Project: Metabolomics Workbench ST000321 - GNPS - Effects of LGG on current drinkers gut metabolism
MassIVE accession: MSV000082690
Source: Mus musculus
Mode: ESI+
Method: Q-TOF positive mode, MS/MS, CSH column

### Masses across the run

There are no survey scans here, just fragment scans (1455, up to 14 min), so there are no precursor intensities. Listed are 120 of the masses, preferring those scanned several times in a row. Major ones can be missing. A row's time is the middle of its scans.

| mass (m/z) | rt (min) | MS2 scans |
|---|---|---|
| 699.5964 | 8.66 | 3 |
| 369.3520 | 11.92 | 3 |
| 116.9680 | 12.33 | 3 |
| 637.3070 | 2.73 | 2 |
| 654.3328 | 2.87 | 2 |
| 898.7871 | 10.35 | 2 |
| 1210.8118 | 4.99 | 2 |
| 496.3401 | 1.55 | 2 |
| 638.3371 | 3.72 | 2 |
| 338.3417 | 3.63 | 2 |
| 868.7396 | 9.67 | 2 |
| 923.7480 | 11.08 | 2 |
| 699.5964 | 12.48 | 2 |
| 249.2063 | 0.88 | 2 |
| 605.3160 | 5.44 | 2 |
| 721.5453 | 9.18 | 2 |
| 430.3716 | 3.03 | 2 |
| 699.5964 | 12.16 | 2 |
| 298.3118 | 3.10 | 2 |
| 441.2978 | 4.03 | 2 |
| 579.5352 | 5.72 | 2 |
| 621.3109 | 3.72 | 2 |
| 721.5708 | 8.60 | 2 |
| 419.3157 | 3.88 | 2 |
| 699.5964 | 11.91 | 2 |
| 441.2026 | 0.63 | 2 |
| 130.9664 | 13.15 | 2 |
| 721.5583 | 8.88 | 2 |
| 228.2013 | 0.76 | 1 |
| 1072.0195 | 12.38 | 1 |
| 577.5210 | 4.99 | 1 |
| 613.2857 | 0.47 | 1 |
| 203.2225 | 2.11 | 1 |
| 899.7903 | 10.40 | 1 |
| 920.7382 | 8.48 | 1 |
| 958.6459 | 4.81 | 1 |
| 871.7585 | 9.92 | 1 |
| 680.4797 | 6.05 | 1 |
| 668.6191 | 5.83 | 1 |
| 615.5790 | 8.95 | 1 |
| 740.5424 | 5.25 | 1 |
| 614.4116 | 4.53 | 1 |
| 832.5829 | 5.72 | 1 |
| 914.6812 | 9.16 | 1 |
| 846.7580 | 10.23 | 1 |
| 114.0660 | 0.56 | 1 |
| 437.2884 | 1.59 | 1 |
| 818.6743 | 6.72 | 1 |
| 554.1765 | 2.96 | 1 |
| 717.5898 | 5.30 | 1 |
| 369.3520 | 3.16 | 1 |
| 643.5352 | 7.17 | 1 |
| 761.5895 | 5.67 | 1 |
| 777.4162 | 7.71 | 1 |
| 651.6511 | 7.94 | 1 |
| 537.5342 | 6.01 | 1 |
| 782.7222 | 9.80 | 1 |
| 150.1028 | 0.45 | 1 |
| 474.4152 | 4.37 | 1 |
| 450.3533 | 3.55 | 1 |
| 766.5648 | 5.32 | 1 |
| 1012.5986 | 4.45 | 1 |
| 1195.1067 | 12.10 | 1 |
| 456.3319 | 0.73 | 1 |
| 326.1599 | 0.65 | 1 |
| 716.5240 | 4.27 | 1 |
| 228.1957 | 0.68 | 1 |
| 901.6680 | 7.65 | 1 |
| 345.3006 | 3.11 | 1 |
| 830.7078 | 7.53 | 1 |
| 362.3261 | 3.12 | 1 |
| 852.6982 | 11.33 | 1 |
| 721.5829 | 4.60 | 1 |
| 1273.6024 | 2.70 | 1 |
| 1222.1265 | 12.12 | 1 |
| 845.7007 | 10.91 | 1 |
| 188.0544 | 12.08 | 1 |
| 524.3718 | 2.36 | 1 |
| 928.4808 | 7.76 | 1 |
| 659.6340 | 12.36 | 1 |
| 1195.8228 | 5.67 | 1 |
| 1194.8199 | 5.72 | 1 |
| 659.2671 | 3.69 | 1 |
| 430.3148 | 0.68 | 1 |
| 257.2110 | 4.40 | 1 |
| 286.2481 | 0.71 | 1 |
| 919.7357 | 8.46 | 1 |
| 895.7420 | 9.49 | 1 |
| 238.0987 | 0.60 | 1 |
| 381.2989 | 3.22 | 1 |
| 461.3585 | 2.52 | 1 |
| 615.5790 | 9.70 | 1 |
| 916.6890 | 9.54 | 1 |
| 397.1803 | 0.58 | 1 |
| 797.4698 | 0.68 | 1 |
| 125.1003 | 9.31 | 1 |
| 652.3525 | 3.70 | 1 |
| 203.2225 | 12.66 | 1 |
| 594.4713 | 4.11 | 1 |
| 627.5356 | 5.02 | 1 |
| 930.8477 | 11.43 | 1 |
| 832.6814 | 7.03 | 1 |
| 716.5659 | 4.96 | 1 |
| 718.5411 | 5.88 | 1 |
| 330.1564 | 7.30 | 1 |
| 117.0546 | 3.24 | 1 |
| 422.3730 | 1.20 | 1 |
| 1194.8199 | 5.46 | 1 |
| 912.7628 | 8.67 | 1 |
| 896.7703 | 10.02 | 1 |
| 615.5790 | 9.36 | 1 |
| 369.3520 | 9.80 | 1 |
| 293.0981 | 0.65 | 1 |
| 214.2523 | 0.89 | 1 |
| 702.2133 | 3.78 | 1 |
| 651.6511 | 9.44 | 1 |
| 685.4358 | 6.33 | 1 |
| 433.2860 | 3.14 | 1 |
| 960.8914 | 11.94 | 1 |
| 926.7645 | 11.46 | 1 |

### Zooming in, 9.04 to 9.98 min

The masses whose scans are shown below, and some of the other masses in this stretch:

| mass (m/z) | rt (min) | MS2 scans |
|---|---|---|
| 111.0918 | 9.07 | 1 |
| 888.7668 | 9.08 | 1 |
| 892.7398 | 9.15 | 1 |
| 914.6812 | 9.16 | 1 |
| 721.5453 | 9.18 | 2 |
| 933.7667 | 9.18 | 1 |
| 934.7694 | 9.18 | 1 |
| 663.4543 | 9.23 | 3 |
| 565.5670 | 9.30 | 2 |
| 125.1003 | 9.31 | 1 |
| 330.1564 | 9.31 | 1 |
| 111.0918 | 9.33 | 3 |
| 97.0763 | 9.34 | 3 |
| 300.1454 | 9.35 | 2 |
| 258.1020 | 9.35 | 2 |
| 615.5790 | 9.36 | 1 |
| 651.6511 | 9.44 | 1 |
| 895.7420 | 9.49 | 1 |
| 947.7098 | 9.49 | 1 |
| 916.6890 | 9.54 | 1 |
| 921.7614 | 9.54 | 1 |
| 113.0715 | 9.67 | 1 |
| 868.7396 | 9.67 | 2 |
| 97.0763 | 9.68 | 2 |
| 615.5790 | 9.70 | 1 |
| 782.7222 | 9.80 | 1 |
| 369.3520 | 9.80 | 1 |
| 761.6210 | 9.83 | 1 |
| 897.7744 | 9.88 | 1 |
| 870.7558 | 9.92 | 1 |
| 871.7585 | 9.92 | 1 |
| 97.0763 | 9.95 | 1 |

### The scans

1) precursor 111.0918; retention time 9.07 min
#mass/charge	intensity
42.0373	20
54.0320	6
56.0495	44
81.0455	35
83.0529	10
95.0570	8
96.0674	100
The ion is C6H11N2+. Class: Azoles.
Peak formulas, by exact mass:
56.0495 C3H6N+ (C3H5N lost)

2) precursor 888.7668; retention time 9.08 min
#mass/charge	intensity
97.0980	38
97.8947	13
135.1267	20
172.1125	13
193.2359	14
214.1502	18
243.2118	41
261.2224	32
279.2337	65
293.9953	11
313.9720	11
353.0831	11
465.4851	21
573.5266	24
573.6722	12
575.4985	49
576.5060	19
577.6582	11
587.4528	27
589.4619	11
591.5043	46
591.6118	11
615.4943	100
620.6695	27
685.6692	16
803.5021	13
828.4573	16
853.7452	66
Tentative composition C55H102NO7+. The call may need more than this one scan.

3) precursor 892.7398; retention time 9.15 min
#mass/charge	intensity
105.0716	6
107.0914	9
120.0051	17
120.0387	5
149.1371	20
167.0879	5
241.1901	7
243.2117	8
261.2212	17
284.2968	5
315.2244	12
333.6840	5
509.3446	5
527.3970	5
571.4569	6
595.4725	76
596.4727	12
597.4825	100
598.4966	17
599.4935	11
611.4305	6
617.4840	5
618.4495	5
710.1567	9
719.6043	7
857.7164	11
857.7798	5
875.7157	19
triacylglycerol; TG 54:8; C57H94O6; [M+NH4]+.

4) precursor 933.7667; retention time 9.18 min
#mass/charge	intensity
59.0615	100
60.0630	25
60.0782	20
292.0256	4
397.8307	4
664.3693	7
The ion is C59H101N2O6+. Another ion of the same compound would help confirm this.

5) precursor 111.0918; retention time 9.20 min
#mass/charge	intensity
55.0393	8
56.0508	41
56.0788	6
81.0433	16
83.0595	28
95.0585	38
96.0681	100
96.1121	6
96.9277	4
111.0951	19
The ion is C6H11N2+. Class: Azoles.
Peak formulas, by exact mass:
83.0595 C4H7N2+ (C2H4 lost)

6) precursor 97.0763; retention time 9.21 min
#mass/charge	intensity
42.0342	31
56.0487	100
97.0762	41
The ion is C5H9N2+.
Peak formulas, by exact mass:
97.0762 C5H9N2+ precursor
56.0487 C3H6N+ (C2H3N lost)
42.0342 C2H4N+ (C3H5N lost)

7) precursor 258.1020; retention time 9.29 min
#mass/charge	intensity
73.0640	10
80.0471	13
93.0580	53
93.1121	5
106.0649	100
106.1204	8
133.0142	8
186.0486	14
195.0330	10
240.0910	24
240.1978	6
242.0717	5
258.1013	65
Precursor loses H2O to 240.0910. Fragments with one fitting formula: 106.0649 C7H8N+.

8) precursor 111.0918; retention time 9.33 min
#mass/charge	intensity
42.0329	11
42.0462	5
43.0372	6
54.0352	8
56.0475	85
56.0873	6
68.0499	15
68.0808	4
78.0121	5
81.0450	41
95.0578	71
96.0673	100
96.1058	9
The ion is C6H11N2+. Class: Azoles.
Peak formulas, by exact mass:
81.0450 C4H5N2+ (C2H6 lost)
68.0499 C4H6N+ (C2H5N lost)
42.0329 C2H4N+ (C4H7N lost)

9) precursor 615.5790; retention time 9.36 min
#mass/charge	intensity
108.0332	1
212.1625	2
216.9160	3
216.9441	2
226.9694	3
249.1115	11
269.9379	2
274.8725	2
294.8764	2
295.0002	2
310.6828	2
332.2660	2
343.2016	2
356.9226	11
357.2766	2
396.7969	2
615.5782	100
Tentative composition C38H76N2NaO2+. Another ion of the same compound would help confirm this.

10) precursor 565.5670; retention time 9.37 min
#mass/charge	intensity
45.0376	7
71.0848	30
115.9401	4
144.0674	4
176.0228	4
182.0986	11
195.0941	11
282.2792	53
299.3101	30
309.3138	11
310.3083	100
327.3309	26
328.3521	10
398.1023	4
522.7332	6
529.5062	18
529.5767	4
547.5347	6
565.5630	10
[M+H]+ of C36H72N2O2; a weak lead is N-[2-(hexadecanoylamino)ethyl]octadecanamide, CCCCCCCCCCCCCCCCCC(=O)NCCNC(=O)CCCCCCCCCCCCCCC or something close to it.

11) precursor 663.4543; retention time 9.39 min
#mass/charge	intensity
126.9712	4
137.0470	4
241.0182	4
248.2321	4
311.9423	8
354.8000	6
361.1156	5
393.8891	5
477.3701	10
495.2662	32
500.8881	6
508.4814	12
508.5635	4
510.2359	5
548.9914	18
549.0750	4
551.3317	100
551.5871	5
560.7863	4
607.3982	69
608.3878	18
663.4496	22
The ion is C42H64O4P+. A better scan would help confirm this.

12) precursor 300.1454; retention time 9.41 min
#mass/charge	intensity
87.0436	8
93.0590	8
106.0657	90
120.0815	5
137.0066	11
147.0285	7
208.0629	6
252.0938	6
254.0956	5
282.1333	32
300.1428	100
Precursor loses H2O to 282.1333. Fragments with one fitting formula: 147.0285 C5H7O5+, 87.0436 C4H7O2+.

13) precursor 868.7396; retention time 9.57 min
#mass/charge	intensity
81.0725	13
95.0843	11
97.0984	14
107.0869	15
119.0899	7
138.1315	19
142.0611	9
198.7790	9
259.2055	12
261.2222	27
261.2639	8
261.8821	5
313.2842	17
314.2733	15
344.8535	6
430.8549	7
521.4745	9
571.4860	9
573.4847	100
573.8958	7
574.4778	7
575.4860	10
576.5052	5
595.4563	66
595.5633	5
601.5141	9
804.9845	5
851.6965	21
The ion is C55H98NO6+. Class: Glycerolipids.
Peak formulas, by exact mass:
595.5633 C38H75O4+
595.4563 C38H61NO4+•
573.4847 C37H65O4+
259.2055 C18H27O+
95.0843 C7H11+

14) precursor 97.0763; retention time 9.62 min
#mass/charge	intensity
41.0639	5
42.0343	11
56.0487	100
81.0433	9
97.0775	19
The ion is C5H9N2+.
Peak formulas, by exact mass:
56.0487 C3H6N+ (C2H3N lost)
42.0343 C2H4N+ (C3H5N lost)

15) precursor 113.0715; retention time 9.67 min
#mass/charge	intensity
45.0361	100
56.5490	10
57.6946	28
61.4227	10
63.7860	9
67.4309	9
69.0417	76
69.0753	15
The ion is C5H9N2O+. A better scan would help confirm this. Much of the strong signal is not assigned to this ion.

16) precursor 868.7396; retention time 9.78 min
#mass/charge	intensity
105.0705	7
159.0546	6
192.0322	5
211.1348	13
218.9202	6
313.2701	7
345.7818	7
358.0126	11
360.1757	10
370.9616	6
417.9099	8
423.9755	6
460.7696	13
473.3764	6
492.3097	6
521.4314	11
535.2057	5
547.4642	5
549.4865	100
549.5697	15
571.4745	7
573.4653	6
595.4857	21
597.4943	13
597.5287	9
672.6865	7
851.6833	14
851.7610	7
Ion C55H98NO6+, likely [M+NH4]+ of C55H94O6; structure open. Class: Glycerolipids.
Peak formulas, by exact mass:
549.4865 C35H65O4+
473.3764 C34H49O+
211.1348 C15H17N+•

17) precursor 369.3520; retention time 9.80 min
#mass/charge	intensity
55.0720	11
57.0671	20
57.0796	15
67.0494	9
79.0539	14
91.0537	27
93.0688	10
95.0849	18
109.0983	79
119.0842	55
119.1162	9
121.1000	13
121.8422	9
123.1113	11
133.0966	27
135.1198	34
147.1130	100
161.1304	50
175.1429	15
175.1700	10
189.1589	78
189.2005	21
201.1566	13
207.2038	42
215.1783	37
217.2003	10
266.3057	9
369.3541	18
The ion is C27H45+. Much of the strong signal is not assigned to this ion.

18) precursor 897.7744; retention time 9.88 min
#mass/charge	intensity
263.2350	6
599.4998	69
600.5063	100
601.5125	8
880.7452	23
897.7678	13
The ion is C57H102NO6+. What was isolated is the M+1 isotope of that ion.

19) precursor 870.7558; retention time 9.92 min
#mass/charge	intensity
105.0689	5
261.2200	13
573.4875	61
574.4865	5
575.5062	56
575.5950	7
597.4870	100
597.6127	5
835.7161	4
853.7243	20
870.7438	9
Ion C55H100NO6+, likely [M+NH4]+ of C55H96O6; structure open. Class: Glycerolipids.
Peak formulas, by exact mass:
870.7438 C55H100NO6+ precursor
853.7243 C55H97O6+ (NH3 lost)
835.7161 C55H95O5+ (H2O + NH3 lost)
597.4870 C39H65O4+
261.2200 C18H29O+
105.0689 C8H9+

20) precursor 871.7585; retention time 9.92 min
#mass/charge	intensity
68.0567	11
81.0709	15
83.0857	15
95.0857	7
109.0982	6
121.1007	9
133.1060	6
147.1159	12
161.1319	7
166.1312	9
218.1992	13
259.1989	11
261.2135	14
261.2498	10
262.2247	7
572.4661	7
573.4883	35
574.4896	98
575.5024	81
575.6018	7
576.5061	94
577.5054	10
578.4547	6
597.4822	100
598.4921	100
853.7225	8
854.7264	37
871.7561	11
The ion is C55H100NO6+. What was isolated is the M+1 isotope of that ion.

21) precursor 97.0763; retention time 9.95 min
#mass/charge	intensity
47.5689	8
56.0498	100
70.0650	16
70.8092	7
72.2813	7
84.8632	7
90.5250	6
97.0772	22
The ion is C5H9N2+. Class: Azoles.
Peak formulas, by exact mass:
70.0650 C4H8N+ (HCN lost)
56.0498 C3H6N+ (C2H3N lost)

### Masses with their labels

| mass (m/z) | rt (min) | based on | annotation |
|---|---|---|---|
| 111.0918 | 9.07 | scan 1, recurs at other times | C6H11N2+ (perhaps background, or a peak's tail) |
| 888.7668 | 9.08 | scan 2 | tentatively C55H102NO7+ |
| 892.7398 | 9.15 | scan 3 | TG 54:8, C57H94O6 [M+NH4]+ |
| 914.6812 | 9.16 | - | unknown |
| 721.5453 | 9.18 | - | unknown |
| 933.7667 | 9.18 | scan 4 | probably C59H101N2O6+ |
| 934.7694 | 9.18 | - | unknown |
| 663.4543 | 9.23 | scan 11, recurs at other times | probably C42H64O4P+ (perhaps background, or a peak's tail) |
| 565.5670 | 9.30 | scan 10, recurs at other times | tentatively N-[2-(hexadecanoylamino)ethyl]octadecanamide or an isomer, C36H72N2O2 [M+H]+, usually a lab contaminant (perhaps background, or a peak's tail) |
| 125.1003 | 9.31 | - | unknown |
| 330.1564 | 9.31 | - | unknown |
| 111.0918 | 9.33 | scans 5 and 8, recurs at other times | C6H11N2+ (perhaps background, or a peak's tail) |
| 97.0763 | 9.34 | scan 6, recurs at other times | C5H9N2+ (perhaps background, or a peak's tail) |
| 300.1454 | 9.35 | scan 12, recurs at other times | unknown (perhaps background, or a peak's tail) |
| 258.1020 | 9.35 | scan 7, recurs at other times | unknown (perhaps background, or a peak's tail) |
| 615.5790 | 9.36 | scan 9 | tentatively C38H76N2NaO2+ |
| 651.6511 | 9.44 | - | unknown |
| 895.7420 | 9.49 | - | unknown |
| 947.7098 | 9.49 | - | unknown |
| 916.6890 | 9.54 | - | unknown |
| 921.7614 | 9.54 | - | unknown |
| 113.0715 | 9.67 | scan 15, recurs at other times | probably C5H9N2O+ (the spectrum may be mixed) (perhaps background, or a peak's tail) |
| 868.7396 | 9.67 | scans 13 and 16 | probably C55H94O6 [M+NH4]+ |
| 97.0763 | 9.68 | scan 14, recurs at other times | C5H9N2+ (perhaps background, or a peak's tail) |
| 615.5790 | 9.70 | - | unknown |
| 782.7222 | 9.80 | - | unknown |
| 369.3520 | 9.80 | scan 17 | probably C27H45+ (the spectrum may be mixed) |
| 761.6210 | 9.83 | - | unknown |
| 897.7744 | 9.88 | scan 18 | perhaps an isotope peak of C57H102NO6+ |
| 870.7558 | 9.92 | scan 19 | probably C55H96O6 [M+NH4]+ |
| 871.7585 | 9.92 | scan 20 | perhaps an isotope peak of C55H100NO6+ |
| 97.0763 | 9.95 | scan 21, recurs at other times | C5H9N2+ (perhaps background, or a peak's tail) |